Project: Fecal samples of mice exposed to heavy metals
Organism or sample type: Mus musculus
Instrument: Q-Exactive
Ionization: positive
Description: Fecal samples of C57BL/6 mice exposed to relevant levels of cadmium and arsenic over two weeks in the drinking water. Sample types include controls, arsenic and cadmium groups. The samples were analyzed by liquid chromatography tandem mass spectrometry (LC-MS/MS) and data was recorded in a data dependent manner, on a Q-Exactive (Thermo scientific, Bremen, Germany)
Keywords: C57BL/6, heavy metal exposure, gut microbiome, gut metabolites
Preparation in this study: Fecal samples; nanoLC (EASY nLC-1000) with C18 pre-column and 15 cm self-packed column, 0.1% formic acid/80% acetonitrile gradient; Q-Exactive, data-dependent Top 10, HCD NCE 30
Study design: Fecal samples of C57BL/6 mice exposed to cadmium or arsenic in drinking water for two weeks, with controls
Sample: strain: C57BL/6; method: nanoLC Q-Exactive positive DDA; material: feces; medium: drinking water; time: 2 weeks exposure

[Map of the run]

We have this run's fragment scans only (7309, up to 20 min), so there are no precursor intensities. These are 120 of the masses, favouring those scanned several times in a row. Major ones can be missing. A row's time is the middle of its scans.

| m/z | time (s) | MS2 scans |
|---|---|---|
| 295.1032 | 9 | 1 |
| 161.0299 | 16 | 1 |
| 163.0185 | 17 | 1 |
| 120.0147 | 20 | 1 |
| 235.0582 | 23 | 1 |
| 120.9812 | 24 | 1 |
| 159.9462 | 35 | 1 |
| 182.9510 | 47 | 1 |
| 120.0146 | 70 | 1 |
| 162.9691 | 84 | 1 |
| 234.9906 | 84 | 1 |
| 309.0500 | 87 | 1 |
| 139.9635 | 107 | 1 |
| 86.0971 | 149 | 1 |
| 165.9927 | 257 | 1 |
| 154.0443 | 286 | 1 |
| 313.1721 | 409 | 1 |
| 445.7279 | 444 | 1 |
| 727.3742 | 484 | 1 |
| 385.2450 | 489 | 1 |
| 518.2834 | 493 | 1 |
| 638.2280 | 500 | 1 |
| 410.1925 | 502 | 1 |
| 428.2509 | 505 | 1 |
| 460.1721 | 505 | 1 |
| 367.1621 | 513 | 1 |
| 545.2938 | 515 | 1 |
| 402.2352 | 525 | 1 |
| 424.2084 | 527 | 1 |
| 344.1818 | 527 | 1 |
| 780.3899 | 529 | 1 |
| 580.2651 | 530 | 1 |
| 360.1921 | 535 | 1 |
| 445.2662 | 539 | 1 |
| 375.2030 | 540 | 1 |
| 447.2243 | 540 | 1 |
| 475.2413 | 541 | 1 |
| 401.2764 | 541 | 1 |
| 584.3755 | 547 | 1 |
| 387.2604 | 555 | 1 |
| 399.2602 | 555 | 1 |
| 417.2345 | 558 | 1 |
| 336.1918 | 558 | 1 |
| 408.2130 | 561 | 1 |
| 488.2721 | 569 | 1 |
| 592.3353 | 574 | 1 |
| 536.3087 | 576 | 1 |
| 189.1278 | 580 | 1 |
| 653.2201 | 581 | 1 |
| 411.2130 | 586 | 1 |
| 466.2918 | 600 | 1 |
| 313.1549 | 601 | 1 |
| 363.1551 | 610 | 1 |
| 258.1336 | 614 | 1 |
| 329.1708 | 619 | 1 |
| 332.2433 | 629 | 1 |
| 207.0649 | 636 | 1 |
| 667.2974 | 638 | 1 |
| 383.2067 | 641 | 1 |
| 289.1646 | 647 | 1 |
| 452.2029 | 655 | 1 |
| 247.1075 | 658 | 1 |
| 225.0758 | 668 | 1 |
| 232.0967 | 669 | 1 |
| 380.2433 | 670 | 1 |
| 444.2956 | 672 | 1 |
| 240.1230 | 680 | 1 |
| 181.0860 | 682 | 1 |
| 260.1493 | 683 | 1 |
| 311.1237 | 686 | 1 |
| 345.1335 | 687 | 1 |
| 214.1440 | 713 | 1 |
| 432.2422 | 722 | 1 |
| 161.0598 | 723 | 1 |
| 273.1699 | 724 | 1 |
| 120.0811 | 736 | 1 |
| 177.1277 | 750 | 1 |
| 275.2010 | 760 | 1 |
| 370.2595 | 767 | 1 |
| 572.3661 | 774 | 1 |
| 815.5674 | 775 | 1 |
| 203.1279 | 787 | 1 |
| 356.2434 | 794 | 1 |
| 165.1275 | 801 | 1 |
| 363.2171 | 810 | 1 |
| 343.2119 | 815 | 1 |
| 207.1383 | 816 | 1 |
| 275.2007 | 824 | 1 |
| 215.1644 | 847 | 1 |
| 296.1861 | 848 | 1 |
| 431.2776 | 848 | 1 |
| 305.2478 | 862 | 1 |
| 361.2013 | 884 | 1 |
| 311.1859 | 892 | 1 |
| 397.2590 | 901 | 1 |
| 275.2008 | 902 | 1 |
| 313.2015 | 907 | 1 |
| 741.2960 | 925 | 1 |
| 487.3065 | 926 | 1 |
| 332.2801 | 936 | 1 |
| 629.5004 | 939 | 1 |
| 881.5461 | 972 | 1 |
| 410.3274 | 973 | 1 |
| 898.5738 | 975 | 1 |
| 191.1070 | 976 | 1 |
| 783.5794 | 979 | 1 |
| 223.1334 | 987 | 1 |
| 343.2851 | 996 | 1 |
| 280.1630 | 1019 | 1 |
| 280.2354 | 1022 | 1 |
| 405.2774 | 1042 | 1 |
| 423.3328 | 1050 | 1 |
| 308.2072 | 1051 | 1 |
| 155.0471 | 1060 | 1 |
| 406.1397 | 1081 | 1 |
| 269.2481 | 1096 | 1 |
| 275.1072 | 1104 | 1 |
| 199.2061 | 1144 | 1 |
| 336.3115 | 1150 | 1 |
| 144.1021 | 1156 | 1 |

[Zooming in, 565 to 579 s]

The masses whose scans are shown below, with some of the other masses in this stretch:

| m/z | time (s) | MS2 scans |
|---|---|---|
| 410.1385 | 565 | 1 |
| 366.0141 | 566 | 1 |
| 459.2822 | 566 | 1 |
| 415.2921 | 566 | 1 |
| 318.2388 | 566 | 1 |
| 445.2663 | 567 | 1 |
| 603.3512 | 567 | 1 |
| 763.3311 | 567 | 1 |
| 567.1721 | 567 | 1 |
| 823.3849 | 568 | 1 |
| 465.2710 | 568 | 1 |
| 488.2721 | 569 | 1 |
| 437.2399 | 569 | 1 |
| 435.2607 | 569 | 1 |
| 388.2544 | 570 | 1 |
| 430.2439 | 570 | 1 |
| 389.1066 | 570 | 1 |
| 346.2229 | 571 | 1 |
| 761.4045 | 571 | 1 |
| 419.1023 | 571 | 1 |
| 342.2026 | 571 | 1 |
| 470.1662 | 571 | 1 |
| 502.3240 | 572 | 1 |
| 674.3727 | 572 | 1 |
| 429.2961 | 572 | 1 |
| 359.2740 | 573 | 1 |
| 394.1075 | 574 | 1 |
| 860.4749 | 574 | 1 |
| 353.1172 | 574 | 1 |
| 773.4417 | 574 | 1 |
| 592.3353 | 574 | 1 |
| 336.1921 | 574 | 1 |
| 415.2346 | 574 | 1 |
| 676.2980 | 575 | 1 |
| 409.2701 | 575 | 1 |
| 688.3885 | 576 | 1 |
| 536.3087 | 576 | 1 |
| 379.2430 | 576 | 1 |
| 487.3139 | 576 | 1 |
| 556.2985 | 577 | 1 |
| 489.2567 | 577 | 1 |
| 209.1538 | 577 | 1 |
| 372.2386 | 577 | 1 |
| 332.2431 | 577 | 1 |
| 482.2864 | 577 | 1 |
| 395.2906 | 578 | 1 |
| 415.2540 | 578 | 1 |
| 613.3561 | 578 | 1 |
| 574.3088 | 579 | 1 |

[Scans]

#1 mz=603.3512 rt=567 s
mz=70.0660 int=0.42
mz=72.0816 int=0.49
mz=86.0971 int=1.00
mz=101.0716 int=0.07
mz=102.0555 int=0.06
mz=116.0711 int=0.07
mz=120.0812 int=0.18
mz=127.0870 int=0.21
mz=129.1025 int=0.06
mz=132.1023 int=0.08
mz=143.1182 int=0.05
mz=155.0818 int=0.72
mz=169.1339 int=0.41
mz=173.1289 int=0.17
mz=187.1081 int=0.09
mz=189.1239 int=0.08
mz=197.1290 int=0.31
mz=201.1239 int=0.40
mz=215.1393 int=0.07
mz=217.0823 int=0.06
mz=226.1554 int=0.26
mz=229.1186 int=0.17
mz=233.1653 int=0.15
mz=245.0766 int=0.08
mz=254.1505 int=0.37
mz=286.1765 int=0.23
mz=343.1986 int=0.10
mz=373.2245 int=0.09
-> Fragments with one fitting formula: 120.0812 C8H10N+, 116.0711 C5H10NO2+, 102.0555 C4H8NO2+, 101.0716 C4H9N2O+, 86.0971 C5H12N+, 72.0816 C4H10N+, 70.0660 C4H8N+. Often a marker: 120.0812 (phenylalanine immonium), 86.0971 (leucine or isoleucine immonium), 70.0660 (proline immonium); isomers are possible.

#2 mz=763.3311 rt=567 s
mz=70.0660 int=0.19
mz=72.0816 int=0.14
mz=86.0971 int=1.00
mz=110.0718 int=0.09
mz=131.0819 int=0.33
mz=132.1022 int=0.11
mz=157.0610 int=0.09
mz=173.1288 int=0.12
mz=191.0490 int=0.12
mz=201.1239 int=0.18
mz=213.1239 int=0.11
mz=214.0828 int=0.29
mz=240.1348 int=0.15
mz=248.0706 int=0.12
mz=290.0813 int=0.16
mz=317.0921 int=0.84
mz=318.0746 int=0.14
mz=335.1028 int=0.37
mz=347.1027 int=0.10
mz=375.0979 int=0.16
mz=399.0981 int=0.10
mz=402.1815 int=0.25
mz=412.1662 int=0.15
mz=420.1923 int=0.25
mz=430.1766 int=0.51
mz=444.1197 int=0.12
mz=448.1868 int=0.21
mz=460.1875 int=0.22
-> Fragments with one fitting formula: 157.0610 C6H9N2O3+, 131.0819 C5H11N2O2+, 110.0718 C5H8N3+, 86.0971 C5H12N+, 72.0816 C4H10N+, 70.0660 C4H8N+. Often a marker: 86.0971 (leucine or isoleucine immonium), 70.0660 (proline immonium); isomers are possible.

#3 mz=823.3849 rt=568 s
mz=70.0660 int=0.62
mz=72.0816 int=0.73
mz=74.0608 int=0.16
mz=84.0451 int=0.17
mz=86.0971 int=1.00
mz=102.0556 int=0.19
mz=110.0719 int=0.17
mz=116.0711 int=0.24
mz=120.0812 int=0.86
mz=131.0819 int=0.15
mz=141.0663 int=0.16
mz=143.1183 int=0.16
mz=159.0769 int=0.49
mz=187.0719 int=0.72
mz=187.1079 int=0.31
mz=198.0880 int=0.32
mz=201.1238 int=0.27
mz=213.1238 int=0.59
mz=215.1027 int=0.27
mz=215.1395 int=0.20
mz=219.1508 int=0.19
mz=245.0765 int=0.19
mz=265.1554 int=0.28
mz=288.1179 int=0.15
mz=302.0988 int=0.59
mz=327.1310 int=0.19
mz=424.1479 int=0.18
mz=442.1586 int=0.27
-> Fragments with one fitting formula: 159.0769 C6H11N2O3+, 141.0663 C6H9N2O2+, 131.0819 C5H11N2O2+, 120.0812 C8H10N+, 116.0711 C5H10NO2+, 110.0719 C5H8N3+, 102.0556 C4H8NO2+, 86.0971 C5H12N+, 84.0451 C4H6NO+, 74.0608 C3H8NO+, 72.0816 C4H10N+, 70.0660 C4H8N+. Often a marker: 120.0812 (phenylalanine immonium), 110.0719 (histidine immonium), 86.0971 (leucine or isoleucine immonium); isomers are possible.

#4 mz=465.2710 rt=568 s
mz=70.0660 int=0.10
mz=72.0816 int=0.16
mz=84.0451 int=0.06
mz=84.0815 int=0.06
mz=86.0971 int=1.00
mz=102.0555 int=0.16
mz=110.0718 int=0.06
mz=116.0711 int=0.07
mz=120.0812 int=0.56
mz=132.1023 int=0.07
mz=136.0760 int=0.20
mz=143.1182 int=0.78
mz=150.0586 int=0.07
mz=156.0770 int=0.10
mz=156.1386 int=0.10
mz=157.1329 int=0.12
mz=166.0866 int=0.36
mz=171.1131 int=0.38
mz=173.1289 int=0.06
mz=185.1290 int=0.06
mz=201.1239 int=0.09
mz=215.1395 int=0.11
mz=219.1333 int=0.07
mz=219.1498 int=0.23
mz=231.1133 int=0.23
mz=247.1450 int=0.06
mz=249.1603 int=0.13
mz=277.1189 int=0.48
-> Ion C23H37N4O6+, likely [M+H]+ of C23H36N4O6; structure open.
Peak formulas, by exact mass:
277.1189 C14H17N2O4+
249.1603 C14H21N2O2+
247.1450 C14H19N2O2+
231.1133 C13H15N2O2+
219.1498 C13H19N2O+
215.1395 C10H19N2O3+
201.1239 C9H17N2O3+
185.1290 C9H17N2O2+
173.1289 C8H17N2O2+
171.1131 C8H15N2O2+
166.0866 C9H12NO2+
156.1386 C9H18NO+
156.0770 C6H10N3O2+
143.1182 C7H15N2O+
136.0760 C8H10NO+
132.1023 C6H14NO2+
120.0812 C8H10N+
116.0711 C5H10NO2+
110.0718 C5H8N3+
102.0555 C4H8NO2+
86.0971 C5H12N+
84.0815 C5H10N+
84.0451 C4H6NO+
72.0816 C4H10N+
70.0660 C4H8N+

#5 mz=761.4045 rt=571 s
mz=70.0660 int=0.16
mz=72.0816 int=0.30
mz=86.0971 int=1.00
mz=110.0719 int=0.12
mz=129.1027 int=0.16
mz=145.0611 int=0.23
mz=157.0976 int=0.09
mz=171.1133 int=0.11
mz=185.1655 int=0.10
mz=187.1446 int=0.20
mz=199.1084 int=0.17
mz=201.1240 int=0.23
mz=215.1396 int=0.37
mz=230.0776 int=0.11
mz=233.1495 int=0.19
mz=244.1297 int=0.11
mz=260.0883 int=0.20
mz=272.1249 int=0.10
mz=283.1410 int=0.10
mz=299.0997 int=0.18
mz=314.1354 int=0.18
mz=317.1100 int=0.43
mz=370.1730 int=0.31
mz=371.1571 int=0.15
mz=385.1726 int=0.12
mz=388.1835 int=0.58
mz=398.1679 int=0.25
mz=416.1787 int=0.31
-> Fragments with one fitting formula: 145.0611 C5H9N2O3+, 110.0719 C5H8N3+, 86.0971 C5H12N+, 72.0816 C4H10N+, 70.0660 C4H8N+. Often a marker: 86.0971 (leucine or isoleucine immonium), 70.0660 (proline immonium); isomers are possible.

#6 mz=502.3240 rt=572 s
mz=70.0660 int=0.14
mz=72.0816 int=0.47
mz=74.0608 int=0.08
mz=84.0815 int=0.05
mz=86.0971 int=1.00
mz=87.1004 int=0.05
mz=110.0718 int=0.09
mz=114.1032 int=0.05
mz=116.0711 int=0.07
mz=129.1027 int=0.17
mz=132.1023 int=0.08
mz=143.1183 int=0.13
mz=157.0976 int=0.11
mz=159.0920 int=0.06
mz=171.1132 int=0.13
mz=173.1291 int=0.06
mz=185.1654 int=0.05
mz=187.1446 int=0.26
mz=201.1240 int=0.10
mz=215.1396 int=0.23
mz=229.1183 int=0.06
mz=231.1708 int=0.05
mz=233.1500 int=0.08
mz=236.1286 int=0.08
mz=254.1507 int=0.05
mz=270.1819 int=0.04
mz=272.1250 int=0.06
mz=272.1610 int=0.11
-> Composition C23H44N5O7+; not identified further.
Peak formulas, by exact mass:
272.1610 C12H22N3O4+
272.1250 C11H18N3O5+
270.1819 C13H24N3O3+
254.1507 C12H20N3O3+
236.1286 C13H18NO3+
233.1500 C10H21N2O4+
231.1708 C11H23N2O3+
215.1396 C10H19N2O3+
201.1240 C9H17N2O3+
187.1446 C9H19N2O2+
185.1654 C10H21N2O+
173.1291 C8H17N2O2+
171.1132 C8H15N2O2+
159.0920 C10H11N2+
157.0976 C7H13N2O2+
143.1183 C7H15N2O+
132.1023 C6H14NO2+
129.1027 C6H13N2O+
116.0711 C5H10NO2+
114.1032 C5H12N3+
110.0718 C5H8N3+
86.0971 C5H12N+
84.0815 C5H10N+
74.0608 C3H8NO+
72.0816 C4H10N+
70.0660 C4H8N+

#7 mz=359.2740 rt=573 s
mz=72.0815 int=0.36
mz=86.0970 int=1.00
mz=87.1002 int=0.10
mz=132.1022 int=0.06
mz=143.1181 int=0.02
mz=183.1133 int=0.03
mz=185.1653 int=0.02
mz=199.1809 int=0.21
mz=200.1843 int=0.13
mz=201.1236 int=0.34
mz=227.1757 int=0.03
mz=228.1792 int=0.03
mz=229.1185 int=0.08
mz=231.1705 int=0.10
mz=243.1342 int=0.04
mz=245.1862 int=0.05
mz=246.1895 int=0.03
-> Ion C18H36N3O4+, likely [M+H]+ of C18H35N3O4; structure open. The selected precursor is its M+1 isotope peak.

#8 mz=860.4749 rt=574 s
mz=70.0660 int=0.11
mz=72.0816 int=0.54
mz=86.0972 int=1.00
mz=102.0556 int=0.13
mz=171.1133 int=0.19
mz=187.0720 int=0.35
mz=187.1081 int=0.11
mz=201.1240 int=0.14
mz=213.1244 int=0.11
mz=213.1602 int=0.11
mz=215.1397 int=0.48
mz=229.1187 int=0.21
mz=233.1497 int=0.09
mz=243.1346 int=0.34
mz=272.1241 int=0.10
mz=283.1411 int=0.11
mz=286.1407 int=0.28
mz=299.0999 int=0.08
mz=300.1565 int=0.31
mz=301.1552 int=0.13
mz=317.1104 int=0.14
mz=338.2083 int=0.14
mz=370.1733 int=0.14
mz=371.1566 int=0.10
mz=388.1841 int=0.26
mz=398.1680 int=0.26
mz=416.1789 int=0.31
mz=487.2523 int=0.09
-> Ion formula probably C42H66N7O12+. Another ion of the same compound would help confirm this.
Peak formulas, by exact mass:
338.2083 C17H28N3O4+
301.1552 C17H21N2O3+
300.1565 C13H22N3O5+
286.1407 C12H20N3O5+
243.1346 C11H19N2O4+
233.1497 C10H21N2O4+
229.1187 C10H17N2O4+
215.1397 C10H19N2O3+
213.1602 C11H21N2O2+
213.1244 C10H17N2O3+
201.1240 C9H17N2O3+
187.1081 C8H15N2O3+
187.0720 C7H11N2O4+
171.1133 C8H15N2O2+
102.0556 C4H8NO2+
86.0972 C5H12N+
72.0816 C4H10N+
70.0660 C4H8N+

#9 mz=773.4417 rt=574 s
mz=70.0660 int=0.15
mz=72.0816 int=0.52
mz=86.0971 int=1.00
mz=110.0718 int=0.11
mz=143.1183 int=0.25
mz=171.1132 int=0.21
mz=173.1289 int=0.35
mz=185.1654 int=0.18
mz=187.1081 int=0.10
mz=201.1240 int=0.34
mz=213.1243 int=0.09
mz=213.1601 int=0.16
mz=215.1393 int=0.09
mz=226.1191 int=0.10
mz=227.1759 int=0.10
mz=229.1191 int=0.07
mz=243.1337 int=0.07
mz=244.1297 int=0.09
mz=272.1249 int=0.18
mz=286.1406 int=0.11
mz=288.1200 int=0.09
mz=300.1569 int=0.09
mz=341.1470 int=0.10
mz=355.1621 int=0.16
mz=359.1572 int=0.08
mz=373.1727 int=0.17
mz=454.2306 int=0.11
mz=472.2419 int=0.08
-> Fragments with one fitting formula: 110.0718 C5H8N3+, 86.0971 C5H12N+, 72.0816 C4H10N+, 70.0660 C4H8N+. Often a marker: 86.0971 (leucine or isoleucine immonium); isomers are possible.

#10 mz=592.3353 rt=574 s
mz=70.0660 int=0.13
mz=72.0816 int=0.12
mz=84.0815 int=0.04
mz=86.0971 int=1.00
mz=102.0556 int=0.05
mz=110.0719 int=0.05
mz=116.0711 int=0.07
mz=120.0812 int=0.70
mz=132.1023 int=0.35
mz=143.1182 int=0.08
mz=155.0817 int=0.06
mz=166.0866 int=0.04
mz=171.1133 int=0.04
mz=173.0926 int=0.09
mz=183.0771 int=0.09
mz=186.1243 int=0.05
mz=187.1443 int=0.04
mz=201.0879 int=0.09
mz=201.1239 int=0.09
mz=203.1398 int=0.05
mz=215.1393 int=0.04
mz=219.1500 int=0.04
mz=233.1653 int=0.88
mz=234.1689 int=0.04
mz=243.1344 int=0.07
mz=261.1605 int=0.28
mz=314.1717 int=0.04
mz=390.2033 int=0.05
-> Ion C29H46N5O8+, likely [M+H]+ of C29H45N5O8; structure open.
Peak formulas, by exact mass:
390.2033 C20H28N3O5+
314.1717 C14H24N3O5+
261.1605 C15H21N2O2+
243.1344 C11H19N2O4+
233.1653 C14H21N2O+
219.1500 C13H19N2O+
215.1393 C10H19N2O3+
203.1398 C9H19N2O3+
201.1239 C9H17N2O3+
201.0879 C8H13N2O4+
186.1243 C8H16N3O2+
183.0771 C8H11N2O3+
173.0926 C7H13N2O3+
166.0866 C9H12NO2+
155.0817 C7H11N2O2+
143.1182 C7H15N2O+
132.1023 C6H14NO2+
120.0812 C8H10N+
116.0711 C5H10NO2+
110.0719 C5H8N3+
102.0556 C4H8NO2+
86.0971 C5H12N+
84.0815 C5H10N+
72.0816 C4H10N+
70.0660 C4H8N+

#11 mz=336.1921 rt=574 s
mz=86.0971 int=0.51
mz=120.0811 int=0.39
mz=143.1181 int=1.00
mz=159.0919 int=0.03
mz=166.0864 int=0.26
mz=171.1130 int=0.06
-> Ion C17H26N3O4+, likely [M+H]+ of C17H25N3O4; structure open.
Ranked candidates for C17H25N3O4 [M+H]+:
Gly-Leu-Phe, CC(C)CC(NC(=O)CN)C(=O)NC(Cc1ccccc1)C(=O)O (0.18)
Leu-Gly-Phe, CC(C)CC(N)C(=O)NCC(=O)NC(Cc1ccccc1)C(=O)O (0.05)
Val-Ala-Phe, CC(NC(=O)C(N)C(C)C)C(=O)NC(Cc1ccccc1)C(=O)O (0.04)
none of these (0.73)
Peak formulas, by exact mass:
171.1130 C8H15N2O2+
166.0864 C9H12NO2+
143.1181 C7H15N2O+
120.0811 C8H10N+
86.0971 C5H12N+

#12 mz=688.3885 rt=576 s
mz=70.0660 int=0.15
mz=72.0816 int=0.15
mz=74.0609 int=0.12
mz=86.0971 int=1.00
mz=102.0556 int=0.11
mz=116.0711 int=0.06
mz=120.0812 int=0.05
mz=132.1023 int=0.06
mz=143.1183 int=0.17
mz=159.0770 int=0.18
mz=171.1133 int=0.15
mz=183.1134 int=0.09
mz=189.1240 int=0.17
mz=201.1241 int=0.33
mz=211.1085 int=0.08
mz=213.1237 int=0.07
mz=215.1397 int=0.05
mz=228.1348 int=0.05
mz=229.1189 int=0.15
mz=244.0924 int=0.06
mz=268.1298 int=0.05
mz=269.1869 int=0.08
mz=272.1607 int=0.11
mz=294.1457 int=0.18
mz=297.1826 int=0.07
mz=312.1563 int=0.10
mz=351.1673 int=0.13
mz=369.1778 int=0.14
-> Composition C30H54N7O11+; not identified further. Another ion of the same compound would help confirm this.
Peak formulas, by exact mass:
312.1563 C14H22N3O5+
294.1457 C14H20N3O4+
269.1869 C14H25N2O3+
268.1298 C12H18N3O4+
229.1189 C10H17N2O4+
228.1348 C10H18N3O3+
215.1397 C10H19N2O3+
213.1237 C10H17N2O3+
211.1085 C10H15N2O3+
201.1241 C9H17N2O3+
189.1240 C8H17N2O3+
183.1134 C9H15N2O2+
171.1133 C8H15N2O2+
159.0770 C6H11N2O3+
143.1183 C7H15N2O+
132.1023 C6H14NO2+
120.0812 C8H10N+
116.0711 C5H10NO2+
102.0556 C4H8NO2+
86.0971 C5H12N+
74.0609 C3H8NO+
72.0816 C4H10N+
70.0660 C4H8N+

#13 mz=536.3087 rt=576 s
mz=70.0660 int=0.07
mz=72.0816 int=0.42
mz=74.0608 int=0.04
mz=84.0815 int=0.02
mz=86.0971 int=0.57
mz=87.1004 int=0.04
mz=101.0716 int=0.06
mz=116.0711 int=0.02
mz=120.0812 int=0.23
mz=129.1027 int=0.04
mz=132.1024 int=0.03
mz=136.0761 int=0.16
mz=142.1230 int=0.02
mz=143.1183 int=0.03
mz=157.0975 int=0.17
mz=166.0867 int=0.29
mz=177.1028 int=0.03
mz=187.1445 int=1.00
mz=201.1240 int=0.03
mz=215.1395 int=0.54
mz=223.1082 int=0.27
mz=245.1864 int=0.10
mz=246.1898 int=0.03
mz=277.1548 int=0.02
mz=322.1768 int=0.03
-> Ion C26H42N5O7+, likely [M+H]+ of C26H41N5O7; structure open.
Peak formulas, by exact mass:
245.1864 C12H25N2O3+
223.1082 C11H15N2O3+
215.1395 C10H19N2O3+
187.1445 C9H19N2O2+
166.0867 C9H12NO2+
157.0975 C7H13N2O2+
136.0761 C8H10NO+
129.1027 C6H13N2O+
120.0812 C8H10N+
101.0716 C4H9N2O+
86.0971 C5H12N+
72.0816 C4H10N+
70.0660 C4H8N+

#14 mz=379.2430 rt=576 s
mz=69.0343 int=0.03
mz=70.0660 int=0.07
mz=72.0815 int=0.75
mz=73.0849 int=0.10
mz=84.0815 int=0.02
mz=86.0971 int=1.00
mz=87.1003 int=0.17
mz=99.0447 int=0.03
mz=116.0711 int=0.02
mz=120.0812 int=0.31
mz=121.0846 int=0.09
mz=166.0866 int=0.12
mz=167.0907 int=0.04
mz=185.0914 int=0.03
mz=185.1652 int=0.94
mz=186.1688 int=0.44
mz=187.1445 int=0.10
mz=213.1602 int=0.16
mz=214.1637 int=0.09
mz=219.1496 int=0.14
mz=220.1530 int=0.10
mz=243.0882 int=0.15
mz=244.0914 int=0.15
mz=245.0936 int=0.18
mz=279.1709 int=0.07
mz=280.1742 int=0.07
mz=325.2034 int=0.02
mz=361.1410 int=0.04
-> Ion formula probably C20H32N3O4+. The selected precursor is its M+1 isotope peak.

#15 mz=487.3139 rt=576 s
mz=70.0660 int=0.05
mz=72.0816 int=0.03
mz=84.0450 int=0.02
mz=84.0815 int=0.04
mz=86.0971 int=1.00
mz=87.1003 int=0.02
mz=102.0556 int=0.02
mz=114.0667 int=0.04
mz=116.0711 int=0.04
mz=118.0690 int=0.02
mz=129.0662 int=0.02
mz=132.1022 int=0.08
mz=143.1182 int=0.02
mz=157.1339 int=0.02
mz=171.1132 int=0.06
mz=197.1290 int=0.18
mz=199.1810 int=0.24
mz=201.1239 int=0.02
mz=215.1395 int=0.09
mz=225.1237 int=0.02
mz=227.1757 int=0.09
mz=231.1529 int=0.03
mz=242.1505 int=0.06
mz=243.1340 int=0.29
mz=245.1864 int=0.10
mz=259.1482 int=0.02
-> Composition C23H43N4O7+; not identified further.
Peak formulas, by exact mass:
245.1864 C12H25N2O3+
243.1340 C11H19N2O4+
242.1505 C11H20N3O3+
227.1757 C12H23N2O2+
215.1395 C10H19N2O3+
199.1810 C11H23N2O+
197.1290 C10H17N2O2+
171.1132 C8H15N2O2+
132.1022 C6H14NO2+
114.0667 C4H8N3O+
86.0971 C5H12N+
70.0660 C4H8N+

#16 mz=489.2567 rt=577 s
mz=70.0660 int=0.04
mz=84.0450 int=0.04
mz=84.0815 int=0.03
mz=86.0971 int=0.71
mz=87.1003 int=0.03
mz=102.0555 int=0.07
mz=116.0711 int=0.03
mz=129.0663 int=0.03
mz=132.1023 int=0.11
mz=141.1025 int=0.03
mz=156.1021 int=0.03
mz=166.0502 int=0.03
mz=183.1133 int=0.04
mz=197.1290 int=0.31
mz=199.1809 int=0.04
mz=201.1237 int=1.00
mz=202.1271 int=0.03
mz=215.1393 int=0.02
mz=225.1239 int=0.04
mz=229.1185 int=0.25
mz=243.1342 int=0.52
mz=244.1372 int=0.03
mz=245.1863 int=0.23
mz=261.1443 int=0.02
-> Composition C21H37N4O9+; not identified further. Class: Polypeptides.
Peak formulas, by exact mass:
245.1863 C12H25N2O3+
243.1342 C11H19N2O4+
229.1185 C10H17N2O4+
225.1239 C11H17N2O3+
201.1237 C9H17N2O3+
197.1290 C10H17N2O2+
132.1023 C6H14NO2+
102.0555 C4H8NO2+
86.0971 C5H12N+
70.0660 C4H8N+

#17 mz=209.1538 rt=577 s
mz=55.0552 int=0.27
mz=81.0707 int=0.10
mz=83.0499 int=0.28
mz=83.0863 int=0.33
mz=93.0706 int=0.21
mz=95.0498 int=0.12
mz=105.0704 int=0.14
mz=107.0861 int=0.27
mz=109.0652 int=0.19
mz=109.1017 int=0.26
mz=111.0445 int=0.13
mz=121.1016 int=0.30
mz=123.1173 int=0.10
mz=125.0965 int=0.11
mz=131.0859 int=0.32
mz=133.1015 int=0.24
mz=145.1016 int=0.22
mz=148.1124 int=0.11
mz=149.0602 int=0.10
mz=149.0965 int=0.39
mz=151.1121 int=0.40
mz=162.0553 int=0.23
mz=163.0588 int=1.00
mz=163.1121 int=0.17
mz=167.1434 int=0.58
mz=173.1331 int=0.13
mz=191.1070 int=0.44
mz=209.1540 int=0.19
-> Ion C13H21O2+, likely [M+H]+ of C13H20O2; structure open.
Ranked candidates for C13H20O2 [M+H]+:
CC(=O)C=CC12OC1(C)CCCC2(C)C (0.15)
hydroxy-beta-ionone, CC(=O)C=CC1=C(C)CC(O)CC1(C)C (0.05)
none of these (0.80)
Peak formulas, by exact mass:
209.1540 C13H21O2+ (precursor)
173.1331 C13H17+ loss of 2 H2O
167.1434 C11H19O+ loss of C2H2O
163.1121 C11H15O+ loss of C2H6O
151.1121 C10H15O+ loss of C3H6O
149.0965 C10H13O+ loss of C3H8O
145.1016 C11H13+
133.1015 C10H13+ loss of C3H8O2
131.0859 C10H11+
125.0965 C8H13O+ loss of C5H8O
123.1173 C9H15+ loss of C4H6O2
121.1016 C9H13+ loss of C4H8O2
111.0445 C6H7O2+ loss of C7H14
109.1017 C8H13+
109.0652 C7H9O+
107.0861 C8H11+
105.0704 C8H9+
95.0498 C6H7O+
93.0706 C7H9+
83.0863 C6H11+
83.0499 C5H7O+
81.0707 C6H9+
55.0552 C4H7+

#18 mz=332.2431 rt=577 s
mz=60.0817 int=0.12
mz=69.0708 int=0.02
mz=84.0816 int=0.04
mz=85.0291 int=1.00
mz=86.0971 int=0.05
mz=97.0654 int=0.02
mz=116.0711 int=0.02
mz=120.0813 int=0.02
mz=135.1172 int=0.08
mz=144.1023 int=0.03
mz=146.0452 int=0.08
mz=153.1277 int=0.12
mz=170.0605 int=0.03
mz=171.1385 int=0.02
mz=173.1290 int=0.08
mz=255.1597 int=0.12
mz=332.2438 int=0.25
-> acylcarnitine; CAR 10:0;O; C17H33NO5; [M+H]+.
Peak formulas, by exact mass:
332.2438 C17H34NO5+ (precursor)
255.1597 C14H23O4+
153.1277 C10H17O+
146.0452 C5H8NO4+
135.1172 C10H15+
86.0971 C5H12N+
85.0291 C4H5O2+
84.0816 C5H10N+
60.0817 C3H10N+

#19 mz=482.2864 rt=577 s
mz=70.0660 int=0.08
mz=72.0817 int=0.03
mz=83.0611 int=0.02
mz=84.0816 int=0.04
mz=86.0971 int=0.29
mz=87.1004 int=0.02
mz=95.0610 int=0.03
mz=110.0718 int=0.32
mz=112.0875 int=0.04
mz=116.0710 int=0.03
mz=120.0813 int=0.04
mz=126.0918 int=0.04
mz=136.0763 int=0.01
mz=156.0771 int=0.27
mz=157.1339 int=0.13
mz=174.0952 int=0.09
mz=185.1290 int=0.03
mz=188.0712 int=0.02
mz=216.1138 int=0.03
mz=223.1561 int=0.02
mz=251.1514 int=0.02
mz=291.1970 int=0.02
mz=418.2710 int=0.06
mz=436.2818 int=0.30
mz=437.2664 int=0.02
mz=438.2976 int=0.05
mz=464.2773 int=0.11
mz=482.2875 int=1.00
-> Ion C24H40N3O7+, likely [M+H]+ of C24H39N3O7; structure open. Class: Carboxylic acids and derivatives.
Peak formulas, by exact mass:
482.2875 C24H40N3O7+ (precursor)
464.2773 C24H38N3O6+ loss of H2O
438.2976 C23H40N3O5+ loss of CO2
437.2664 C23H37N2O6+ loss of CH3NO
436.2818 C23H38N3O5+ loss of CH2O2
418.2710 C23H36N3O4+ loss of CH2O2 + H2O
291.1970 C18H27O3+
251.1514 C11H23O6+
223.1561 C10H23O5+
216.1138 C12H14N3O+
188.0712 C11H10NO2+
185.1290 C9H17N2O2+
157.1339 C8H17N2O+
156.0771 C6H10N3O2+
136.0763 C8H10NO+
126.0918 C7H12NO+
120.0813 C8H10N+
116.0710 C5H10NO2+
112.0875 C5H10N3+
110.0718 C5H8N3+
95.0610 C5H7N2+
86.0971 C5H12N+
84.0816 C5H10N+
83.0611 C4H7N2+
72.0817 C4H10N+
70.0660 C4H8N+

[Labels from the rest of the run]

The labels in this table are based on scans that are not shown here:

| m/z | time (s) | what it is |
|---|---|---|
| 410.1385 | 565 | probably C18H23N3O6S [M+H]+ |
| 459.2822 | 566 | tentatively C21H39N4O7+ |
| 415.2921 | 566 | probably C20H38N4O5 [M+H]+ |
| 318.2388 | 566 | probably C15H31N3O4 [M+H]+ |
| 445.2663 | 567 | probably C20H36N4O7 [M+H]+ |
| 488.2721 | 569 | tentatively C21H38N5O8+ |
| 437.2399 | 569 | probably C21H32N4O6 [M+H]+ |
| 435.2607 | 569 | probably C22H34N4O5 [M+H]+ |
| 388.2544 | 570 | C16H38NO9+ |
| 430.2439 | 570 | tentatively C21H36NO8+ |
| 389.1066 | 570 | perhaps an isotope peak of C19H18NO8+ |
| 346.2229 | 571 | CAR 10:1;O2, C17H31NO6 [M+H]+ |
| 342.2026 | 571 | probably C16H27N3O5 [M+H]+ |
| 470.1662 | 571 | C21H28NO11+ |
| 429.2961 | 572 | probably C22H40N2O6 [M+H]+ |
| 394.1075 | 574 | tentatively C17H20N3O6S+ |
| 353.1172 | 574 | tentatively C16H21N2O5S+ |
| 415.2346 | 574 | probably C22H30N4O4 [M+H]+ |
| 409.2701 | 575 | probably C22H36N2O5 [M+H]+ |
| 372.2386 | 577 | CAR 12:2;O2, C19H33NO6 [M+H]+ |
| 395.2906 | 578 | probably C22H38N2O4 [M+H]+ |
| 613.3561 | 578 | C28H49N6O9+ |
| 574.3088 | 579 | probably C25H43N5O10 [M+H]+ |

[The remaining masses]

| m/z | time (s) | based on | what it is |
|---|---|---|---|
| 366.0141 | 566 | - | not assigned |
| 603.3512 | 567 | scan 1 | not assigned |
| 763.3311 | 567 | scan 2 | not assigned |
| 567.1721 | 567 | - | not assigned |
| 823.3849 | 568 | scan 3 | not assigned |
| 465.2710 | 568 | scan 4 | probably C23H36N4O6 [M+H]+ |
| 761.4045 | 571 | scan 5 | not assigned |
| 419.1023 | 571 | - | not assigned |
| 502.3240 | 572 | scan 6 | C23H44N5O7+ |
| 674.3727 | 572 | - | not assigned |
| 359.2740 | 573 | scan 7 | perhaps an isotope peak of C18H36N3O4+ |
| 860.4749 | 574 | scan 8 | tentatively C42H66N7O12+ |
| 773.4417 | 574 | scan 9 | not assigned |
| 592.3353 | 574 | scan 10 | probably C29H45N5O8 [M+H]+ |
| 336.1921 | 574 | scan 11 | probably C17H25N3O4 [M+H]+ |
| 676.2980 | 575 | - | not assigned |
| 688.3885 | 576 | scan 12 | probably C30H54N7O11+ |
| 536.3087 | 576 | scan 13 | probably C26H41N5O7 [M+H]+ |
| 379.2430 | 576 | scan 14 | perhaps an isotope peak of C20H32N3O4+ |
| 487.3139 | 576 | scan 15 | C23H43N4O7+ |
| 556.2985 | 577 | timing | probably [M+H-H2O]+ of the molecule that gives 574.3088 (C25H43N5O10) |
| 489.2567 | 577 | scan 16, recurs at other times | C21H37N4O9+ (perhaps background, or a peak's tail) |
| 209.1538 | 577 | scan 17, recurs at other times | probably C13H20O2 [M+H]+ (perhaps background, or a peak's tail) |
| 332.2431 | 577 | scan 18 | CAR 10:0;O, C17H33NO5 [M+H]+ |
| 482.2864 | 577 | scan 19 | probably C24H39N3O7 [M+H]+ |
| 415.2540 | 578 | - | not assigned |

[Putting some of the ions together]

- At 579 s, 2 masses probably come from one molecule, C25H43N5O10: 574.3088 [M+H]+ and 556.2985 [M+H-H2O]+.